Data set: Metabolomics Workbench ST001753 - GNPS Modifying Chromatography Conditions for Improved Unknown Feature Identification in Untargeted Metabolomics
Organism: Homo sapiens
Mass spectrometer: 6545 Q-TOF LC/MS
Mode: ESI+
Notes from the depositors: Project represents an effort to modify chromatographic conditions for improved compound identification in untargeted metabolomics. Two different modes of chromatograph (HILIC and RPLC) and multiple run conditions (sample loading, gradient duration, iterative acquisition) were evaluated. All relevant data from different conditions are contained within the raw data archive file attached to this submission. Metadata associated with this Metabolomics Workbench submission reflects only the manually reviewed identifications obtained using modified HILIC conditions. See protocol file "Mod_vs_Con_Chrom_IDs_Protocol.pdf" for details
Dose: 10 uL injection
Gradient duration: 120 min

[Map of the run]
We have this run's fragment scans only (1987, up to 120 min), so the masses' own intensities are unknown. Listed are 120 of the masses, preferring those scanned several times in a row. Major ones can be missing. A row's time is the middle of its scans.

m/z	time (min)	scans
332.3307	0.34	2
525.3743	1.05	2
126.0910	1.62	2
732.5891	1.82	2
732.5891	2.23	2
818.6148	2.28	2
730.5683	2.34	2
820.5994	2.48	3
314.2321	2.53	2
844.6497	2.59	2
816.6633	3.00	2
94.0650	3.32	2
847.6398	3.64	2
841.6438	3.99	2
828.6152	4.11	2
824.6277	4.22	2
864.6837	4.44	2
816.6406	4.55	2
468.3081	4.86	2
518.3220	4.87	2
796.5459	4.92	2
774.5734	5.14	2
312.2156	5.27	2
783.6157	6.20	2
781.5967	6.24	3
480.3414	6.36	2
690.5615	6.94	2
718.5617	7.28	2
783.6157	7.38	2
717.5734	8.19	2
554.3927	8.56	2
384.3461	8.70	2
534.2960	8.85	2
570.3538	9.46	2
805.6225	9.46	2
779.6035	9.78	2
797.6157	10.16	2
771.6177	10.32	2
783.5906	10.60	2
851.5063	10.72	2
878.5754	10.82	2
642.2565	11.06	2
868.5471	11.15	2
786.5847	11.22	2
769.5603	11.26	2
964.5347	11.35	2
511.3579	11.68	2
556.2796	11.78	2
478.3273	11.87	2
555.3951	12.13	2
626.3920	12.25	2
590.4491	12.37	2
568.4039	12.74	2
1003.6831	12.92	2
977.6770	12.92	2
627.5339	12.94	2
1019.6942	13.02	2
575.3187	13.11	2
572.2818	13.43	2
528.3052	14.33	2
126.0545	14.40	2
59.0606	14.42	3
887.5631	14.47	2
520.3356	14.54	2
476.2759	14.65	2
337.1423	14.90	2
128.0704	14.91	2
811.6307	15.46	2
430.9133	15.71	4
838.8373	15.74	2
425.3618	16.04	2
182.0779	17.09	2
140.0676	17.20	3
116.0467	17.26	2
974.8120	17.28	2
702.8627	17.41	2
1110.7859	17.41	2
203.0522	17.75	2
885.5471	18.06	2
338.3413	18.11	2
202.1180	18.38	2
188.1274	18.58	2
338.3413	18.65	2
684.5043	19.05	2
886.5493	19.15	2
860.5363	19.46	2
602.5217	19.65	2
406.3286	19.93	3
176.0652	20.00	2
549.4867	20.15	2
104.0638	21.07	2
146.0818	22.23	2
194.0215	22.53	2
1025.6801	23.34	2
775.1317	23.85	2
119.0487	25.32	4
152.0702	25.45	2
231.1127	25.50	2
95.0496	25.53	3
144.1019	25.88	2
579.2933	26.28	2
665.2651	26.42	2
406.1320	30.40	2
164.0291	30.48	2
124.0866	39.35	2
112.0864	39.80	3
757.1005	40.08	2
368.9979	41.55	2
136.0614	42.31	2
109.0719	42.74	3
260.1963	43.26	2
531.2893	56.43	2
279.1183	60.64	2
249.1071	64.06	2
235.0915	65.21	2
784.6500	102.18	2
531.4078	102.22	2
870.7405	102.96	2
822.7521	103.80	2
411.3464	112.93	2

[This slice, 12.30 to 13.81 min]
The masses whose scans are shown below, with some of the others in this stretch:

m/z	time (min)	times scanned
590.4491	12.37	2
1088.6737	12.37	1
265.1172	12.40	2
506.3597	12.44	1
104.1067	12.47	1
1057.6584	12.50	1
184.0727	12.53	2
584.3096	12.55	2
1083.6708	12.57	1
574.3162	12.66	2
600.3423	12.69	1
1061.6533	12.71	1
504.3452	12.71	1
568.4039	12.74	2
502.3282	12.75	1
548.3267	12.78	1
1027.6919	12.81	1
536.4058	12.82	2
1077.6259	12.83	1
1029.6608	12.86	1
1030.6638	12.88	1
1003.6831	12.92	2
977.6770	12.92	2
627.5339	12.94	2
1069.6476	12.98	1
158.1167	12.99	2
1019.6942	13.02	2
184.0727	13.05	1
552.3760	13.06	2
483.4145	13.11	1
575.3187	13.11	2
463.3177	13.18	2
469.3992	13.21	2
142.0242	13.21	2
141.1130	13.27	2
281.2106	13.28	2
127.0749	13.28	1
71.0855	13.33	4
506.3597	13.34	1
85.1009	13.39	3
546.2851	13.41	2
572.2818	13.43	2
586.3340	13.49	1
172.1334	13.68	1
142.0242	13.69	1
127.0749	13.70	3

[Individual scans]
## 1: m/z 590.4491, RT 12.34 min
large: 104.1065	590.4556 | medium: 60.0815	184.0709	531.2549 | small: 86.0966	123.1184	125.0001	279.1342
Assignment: A weak lead: LPC O-24:2, C32H64NO6P, [M+H]+. (p = 0.65).
Assigned peaks: 590.4556 = C32H65NO6P+ precursor | 104.1065 = C5H14NO+ | 60.0815 = C3H10N+

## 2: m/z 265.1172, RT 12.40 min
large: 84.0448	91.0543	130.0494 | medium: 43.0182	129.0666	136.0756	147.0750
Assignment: Phenylacetylglutamine, C13H16N2O4, [M+H]+, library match (level 2). SMILES NC(=O)CCC(NC(=O)Cc1ccccc1)C(=O)O.
Assigned peaks: 136.0756 = C8H10NO+ from *NC(=O)Cc1ccccc1 | 130.0494 = C5H8NO3+ from *C(CCC(N)=O)C(=O)O | 129.0666 = C5H9N2O2+ | 91.0543 = C7H7+ benzyl/tropylium | 84.0448 = C4H6NO+

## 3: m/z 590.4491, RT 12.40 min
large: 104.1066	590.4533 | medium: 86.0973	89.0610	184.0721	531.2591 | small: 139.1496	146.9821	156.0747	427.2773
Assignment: By mass alone: 104.1066 C5H14NO+, 86.0973 C5H12N+. Often a marker: 104.1066 (choline); isomers are possible.

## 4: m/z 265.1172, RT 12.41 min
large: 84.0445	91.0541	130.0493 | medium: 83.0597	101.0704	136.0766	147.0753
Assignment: Phenylacetylglutamine, C13H16N2O4, [M+H]+, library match (level 2). SMILES NC(=O)CCC(NC(=O)Cc1ccccc1)C(=O)O.
Assigned peaks: 136.0766 = C8H10NO+ from *NC(=O)Cc1ccccc1 | 130.0493 = C5H8NO3+ from *C(CCC(N)=O)C(=O)O | 101.0704 = C4H9N2O+ | 91.0541 = C7H7+ benzyl/tropylium | 84.0445 = C4H6NO+ | 83.0597 = C4H7N2+

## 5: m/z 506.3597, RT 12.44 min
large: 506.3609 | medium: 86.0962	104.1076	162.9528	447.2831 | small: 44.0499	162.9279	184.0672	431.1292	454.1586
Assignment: Composition C26H53NO6P+; not identified further.

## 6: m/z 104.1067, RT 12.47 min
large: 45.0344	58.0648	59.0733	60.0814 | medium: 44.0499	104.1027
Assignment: C5H14NO, seen as [M]+. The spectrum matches Choline, C[N+](C)(C)CCO (MSI level 2).
Assigned peaks: 60.0814 = C3H10N+ protonated trimethylamine | 58.0648 = C3H8N+ dimethyliminium | 45.0344 = C2H5O+ (C3H9N lost) | 44.0499 = C2H6N+ (C3H8O lost)

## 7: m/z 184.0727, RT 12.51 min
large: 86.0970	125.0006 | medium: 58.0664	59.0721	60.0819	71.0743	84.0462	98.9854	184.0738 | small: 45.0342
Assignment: Composition C5H15NO4P+; not identified further. (p = 1.00).
Assigned peaks: 184.0738 = C5H15NO4P+ precursor | 125.0006 = C2H6O4P+ (C3H9N lost) | 86.0970 = C5H12N+ (H3PO4 lost) | 45.0342 = C2H5O+

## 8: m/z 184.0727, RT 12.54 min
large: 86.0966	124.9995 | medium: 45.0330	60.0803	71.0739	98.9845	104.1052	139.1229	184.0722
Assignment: Composition C5H15NO4P+; not identified further. (p = 1.00).
Assigned peaks: 184.0722 = C5H15NO4P+ precursor | 124.9995 = C2H6O4P+ (C3H9N lost) | 98.9845 = H4O4P+ (C5H11N lost) | 86.0966 = C5H12N+ (H3PO4 lost) | 60.0803 = C3H10N+ | 45.0330 = C2H5O+

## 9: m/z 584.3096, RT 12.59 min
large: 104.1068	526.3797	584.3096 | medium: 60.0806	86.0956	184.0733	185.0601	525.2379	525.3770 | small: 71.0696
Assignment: A weak lead: LPC 20:3, C28H52NO7P, [M+K]+. Another ion of the same compound would help confirm this. (p = 0.56).
Assigned peaks: 584.3096 = C28H52KNO7P+ precursor | 525.2379 = C25H43KO7P+ (C3H9N lost) | 185.0601 = C12H9O2+ | 104.1068 = C5H14NO+ | 86.0956 = C5H12N+ | 60.0806 = C3H10N+

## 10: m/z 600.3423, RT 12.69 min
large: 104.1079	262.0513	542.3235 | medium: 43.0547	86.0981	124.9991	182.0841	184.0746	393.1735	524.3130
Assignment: By mass alone: 104.1079 C5H14NO+, 43.0547 C3H7+. Often a marker: 104.1079 (choline); isomers are possible.

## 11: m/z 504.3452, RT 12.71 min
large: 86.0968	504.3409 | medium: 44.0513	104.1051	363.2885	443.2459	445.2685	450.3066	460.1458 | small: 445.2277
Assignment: Best ion formula, uncertain: C26H51NO6P+. (p = 0.85).
Assigned peaks: 504.3409 = C26H51NO6P+ precursor | 445.2685 = C23H42O6P+ (C3H9N lost) | 363.2885 = C23H39O3+ | 86.0968 = C5H12N+

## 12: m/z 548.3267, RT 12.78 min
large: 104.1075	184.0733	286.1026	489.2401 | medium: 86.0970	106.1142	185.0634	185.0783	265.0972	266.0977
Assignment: By mass alone: 104.1075 C5H14NO+, 86.0970 C5H12N+. Often a marker: 104.1075 (choline); isomers are possible.

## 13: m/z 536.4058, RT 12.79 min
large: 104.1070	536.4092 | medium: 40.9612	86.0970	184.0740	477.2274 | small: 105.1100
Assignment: Probably LPC O-20:1, C28H58NO6P, as [M+H]+. (p = 0.84).
Assigned peaks: 536.4092 = C28H59NO6P+ precursor | 184.0740 = C5H15NO4P+ | 104.1070 = C5H14NO+ | 86.0970 = C5H12N+

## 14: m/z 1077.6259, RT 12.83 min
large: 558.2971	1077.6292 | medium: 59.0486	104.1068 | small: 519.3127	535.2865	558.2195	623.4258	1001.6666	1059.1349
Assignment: By mass alone: 104.1068 C5H14NO+, 59.0486 C3H7O+. Often a marker: 104.1068 (choline); isomers are possible.

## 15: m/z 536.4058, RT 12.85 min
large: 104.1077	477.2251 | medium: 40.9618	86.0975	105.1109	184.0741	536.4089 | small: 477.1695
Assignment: Probably LPC O-20:1, C28H58NO6P, as [M+H]+. (p = 0.82).
Assigned peaks: 536.4089 = C28H59NO6P+ precursor | 184.0741 = C5H15NO4P+ | 104.1077 = C5H14NO+ | 86.0975 = C5H12N+

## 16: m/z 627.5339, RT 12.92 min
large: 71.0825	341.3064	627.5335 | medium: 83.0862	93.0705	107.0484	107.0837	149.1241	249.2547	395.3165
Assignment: Best ion formula, uncertain: C41H71O4+.
Assigned peaks: 627.5335 = C41H71O4+ precursor | 395.3165 = C24H43O4+ | 341.3064 = C21H41O3+ | 107.0484 = C7H7O+ | 93.0705 = C7H9+ | 83.0862 = C6H11+

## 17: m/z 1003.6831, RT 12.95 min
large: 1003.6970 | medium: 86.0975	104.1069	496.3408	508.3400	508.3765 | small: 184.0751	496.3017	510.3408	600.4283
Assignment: By mass alone: 104.1069 C5H14NO+, 86.0975 C5H12N+. Often a marker: 104.1069 (choline); isomers are possible.

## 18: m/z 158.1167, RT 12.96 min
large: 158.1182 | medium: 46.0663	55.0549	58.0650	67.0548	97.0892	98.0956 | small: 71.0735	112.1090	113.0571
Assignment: Composition C8H16NO2+; not identified further. (p = 0.99).
Assigned peaks: 158.1182 = C8H16NO2+ precursor | 98.0956 = C6H12N+ (C2H4O2 lost) | 67.0548 = C5H7+ (C3H9NO2 lost) | 58.0650 = C3H8N+ | 55.0549 = C4H7+

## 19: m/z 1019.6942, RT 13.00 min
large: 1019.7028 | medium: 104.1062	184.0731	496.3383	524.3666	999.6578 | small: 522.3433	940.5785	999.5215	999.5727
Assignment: By mass alone: 104.1062 C5H14NO+. Often a marker: 104.1062 (choline); isomers are possible.

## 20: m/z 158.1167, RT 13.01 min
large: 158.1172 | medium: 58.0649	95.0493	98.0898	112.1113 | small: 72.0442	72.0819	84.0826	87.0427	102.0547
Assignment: C8H16NO2+; most likely C8H15NO2 as [M+H]+. No structure assigned. (p = 0.93).
Assigned peaks: 158.1172 = C8H16NO2+ precursor | 112.1113 = C7H14N+ (CH2O2 lost) | 102.0547 = C4H8NO2+ (C4H8 lost) | 95.0493 = C6H7O+ | 72.0442 = C3H6NO+ (C5H10O lost) | 58.0649 = C3H8N+

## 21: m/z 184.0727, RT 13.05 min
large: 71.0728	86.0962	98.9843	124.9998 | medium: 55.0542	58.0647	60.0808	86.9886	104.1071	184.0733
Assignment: Composition C5H15NO4P+; not identified further. (p = 1.00).
Assigned peaks: 184.0733 = C5H15NO4P+ precursor | 124.9998 = C2H6O4P+ (C3H9N lost) | 104.1071 = C5H14NO+ (HPO3 lost) | 98.9843 = H4O4P+ (C5H11N lost) | 86.0962 = C5H12N+ (H3PO4 lost) | 60.0808 = C3H10N+ | 58.0647 = C3H8N+ | 55.0542 = C4H7+

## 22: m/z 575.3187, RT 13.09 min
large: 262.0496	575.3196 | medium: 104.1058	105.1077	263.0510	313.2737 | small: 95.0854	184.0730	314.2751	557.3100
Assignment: Neutral losses: H2O to 557.3100. By mass alone: 95.0854 C7H11+.

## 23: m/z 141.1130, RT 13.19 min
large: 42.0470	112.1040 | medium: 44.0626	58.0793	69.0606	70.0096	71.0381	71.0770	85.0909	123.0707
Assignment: C6H13N4+; most likely C6H12N4 as [M+H]+. No structure assigned. (p = 0.76).
Structure candidates for C6H12N4 [M+H]+, most likely first: Methenamine, C1N2CN3CN1CN(C2)C3, p=0.13 | none of these, p=0.87

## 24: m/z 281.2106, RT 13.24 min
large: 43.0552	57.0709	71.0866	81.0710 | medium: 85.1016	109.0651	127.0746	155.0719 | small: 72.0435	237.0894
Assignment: Composition C17H29O3+; not identified further. (p = 0.99).
Assigned peaks: 127.0746 = C7H11O2+ | 109.0651 = C7H9O+ | 85.1016 = C6H13+ | 71.0866 = C5H11+ | 57.0709 = C4H9+ | 43.0552 = C3H7+

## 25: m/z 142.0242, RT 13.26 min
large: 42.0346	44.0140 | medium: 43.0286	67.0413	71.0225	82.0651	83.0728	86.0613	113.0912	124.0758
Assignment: Tentative formulas, best first: C4H4N3O3+ 0.56. If right, neutral C4H3N3O3, [M+H]+. If C4H4N3O3+: fragments: 44.0140 CH2NO+, 42.0346 C2H4N+.

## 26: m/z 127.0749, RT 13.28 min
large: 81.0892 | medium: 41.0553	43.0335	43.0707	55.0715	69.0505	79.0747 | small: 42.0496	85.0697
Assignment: Best ion formula, uncertain: C7H11O2+. Much of the strong signal is not assigned to this ion.

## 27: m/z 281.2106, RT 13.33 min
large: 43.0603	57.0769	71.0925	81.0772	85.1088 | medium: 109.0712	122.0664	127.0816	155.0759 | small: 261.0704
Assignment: Composition C17H29O3+; not identified further. This scan alone may not settle the call. Much of the strong signal is not assigned to this ion.

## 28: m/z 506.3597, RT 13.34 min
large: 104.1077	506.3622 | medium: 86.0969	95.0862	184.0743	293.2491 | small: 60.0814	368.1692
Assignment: Probably LPC O-18:2, C26H52NO6P, as [M+H]+. (p = 0.76).
Assigned peaks: 506.3622 = C26H53NO6P+ precursor | 293.2491 = C19H33O2+ | 184.0743 = C5H15NO4P+ | 104.1077 = C5H14NO+ | 95.0862 = C7H11+ | 86.0969 = C5H12N+ | 60.0814 = C3H10N+

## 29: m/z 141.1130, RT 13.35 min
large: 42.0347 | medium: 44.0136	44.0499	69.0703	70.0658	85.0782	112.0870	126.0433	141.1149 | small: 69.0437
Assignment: C6H13N4+; most likely C6H12N4 as [M+H]+. No structure assigned. (p = 0.93).
Assigned peaks: 141.1149 = C6H13N4+ precursor | 112.0870 = C5H10N3+ (CH3N lost) | 70.0658 = C4H8N+ (C2H5N3 lost) | 69.0437 = C3H5N2+ (C3H8N2 lost) | 44.0499 = C2H6N+ (C4H7N3 lost) | 42.0347 = C2H4N+ (C4H9N3 lost)

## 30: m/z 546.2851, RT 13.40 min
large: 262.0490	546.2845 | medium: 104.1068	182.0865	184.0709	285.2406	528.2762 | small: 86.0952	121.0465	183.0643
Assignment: Neutral losses: H2O to 528.2762. By mass alone: 104.1068 C5H14NO+. Often a marker: 104.1068 (choline); isomers are possible.

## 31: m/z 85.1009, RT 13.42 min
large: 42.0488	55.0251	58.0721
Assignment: Composition C6H13+; not identified further. Much of the strong signal is not assigned to this ion.

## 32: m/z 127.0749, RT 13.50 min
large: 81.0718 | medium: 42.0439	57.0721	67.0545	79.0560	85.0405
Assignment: Composition C7H11O2+; not identified further. This scan alone may not settle the call.

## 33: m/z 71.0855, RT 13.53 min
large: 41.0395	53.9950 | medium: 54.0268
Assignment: Composition C5H11+; not identified further. (p = 0.95).
Assigned peaks: 41.0395 = C3H5+ (C2H6 lost)

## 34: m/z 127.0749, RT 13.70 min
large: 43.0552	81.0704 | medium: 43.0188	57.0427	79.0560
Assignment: C7H11O2+; most likely C7H10O2 as [M+H]+. No structure assigned. (p = 0.89).
Assigned peaks: 81.0704 = C6H9+ (CH2O2 lost) | 43.0552 = C3H7+ (C4H4O2 lost) | 43.0188 = C2H3O+ (C5H8O lost)

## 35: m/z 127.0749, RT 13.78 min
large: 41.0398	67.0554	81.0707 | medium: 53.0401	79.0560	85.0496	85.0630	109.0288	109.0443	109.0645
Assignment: Composition C7H11O2+; not identified further. This scan alone may not settle the call.

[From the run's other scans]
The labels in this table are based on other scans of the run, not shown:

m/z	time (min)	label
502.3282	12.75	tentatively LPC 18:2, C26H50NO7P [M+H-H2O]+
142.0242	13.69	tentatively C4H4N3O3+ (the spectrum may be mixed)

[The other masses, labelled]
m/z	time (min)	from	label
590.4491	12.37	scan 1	tentatively LPC O-24:2, C32H64NO6P [M+H]+
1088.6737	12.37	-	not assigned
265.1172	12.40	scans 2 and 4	putatively Phenylacetylglutamine, C13H16N2O4 [M+H]+
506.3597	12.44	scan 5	probably C26H53NO6P+
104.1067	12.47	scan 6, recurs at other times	putatively Choline, C5H14NO [M]+ (perhaps background, or a peak's tail)
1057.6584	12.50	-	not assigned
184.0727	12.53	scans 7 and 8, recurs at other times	C5H15NO4P+ (perhaps background, or a peak's tail)
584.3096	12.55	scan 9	tentatively LPC 20:3, C28H52NO7P [M+K]+
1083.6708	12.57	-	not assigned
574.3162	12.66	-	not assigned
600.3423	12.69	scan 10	not assigned
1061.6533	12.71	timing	probably [2M+Na]+ of the molecule that gives 502.3282 (tentatively LPC 18:2)
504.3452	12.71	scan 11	tentatively C26H51NO6P+
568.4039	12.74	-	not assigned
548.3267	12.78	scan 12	not assigned
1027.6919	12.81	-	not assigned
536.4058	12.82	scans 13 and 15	likely LPC O-20:1, C28H58NO6P [M+H]+
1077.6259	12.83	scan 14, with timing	probably [2M+K]+ of the molecule that gives 502.3282 (tentatively LPC 18:2)
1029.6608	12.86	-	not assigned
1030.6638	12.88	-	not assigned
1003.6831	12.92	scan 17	not assigned
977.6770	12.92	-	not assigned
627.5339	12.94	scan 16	tentatively C41H71O4+
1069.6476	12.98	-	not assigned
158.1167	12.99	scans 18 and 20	probably C8H15NO2 [M+H]+
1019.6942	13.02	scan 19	not assigned
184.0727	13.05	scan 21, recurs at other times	C5H15NO4P+ (perhaps background, or a peak's tail)
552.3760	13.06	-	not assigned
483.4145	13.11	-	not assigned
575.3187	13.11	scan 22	not assigned
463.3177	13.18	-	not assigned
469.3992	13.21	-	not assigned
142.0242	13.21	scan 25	not assigned
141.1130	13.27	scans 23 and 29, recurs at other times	probably C6H12N4 [M+H]+ (perhaps background, or a peak's tail)
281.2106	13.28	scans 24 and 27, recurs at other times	C17H29O3+ (perhaps background, or a peak's tail)
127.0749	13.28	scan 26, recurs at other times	tentatively C7H11O2+ (the spectrum may be mixed) (perhaps background, or a peak's tail)
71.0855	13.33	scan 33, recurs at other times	C5H11+ (perhaps background, or a peak's tail)
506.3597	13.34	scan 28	likely LPC O-18:2, C26H52NO6P [M+H]+
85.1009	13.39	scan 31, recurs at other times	probably C6H13+ (the spectrum may be mixed) (perhaps background, or a peak's tail)
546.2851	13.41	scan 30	not assigned
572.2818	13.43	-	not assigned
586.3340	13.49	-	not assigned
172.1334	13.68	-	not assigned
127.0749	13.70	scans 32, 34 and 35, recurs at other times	probably C7H10O2 [M+H]+ (perhaps background, or a peak's tail)

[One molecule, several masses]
- At 12.75 min, 3 masses probably come from one molecule, tentatively LPC 18:2 (C26H50NO7P): 502.3282 [M+H-H2O]+, 1061.6533 [2M+Na]+ and 1077.6259 [2M+K]+.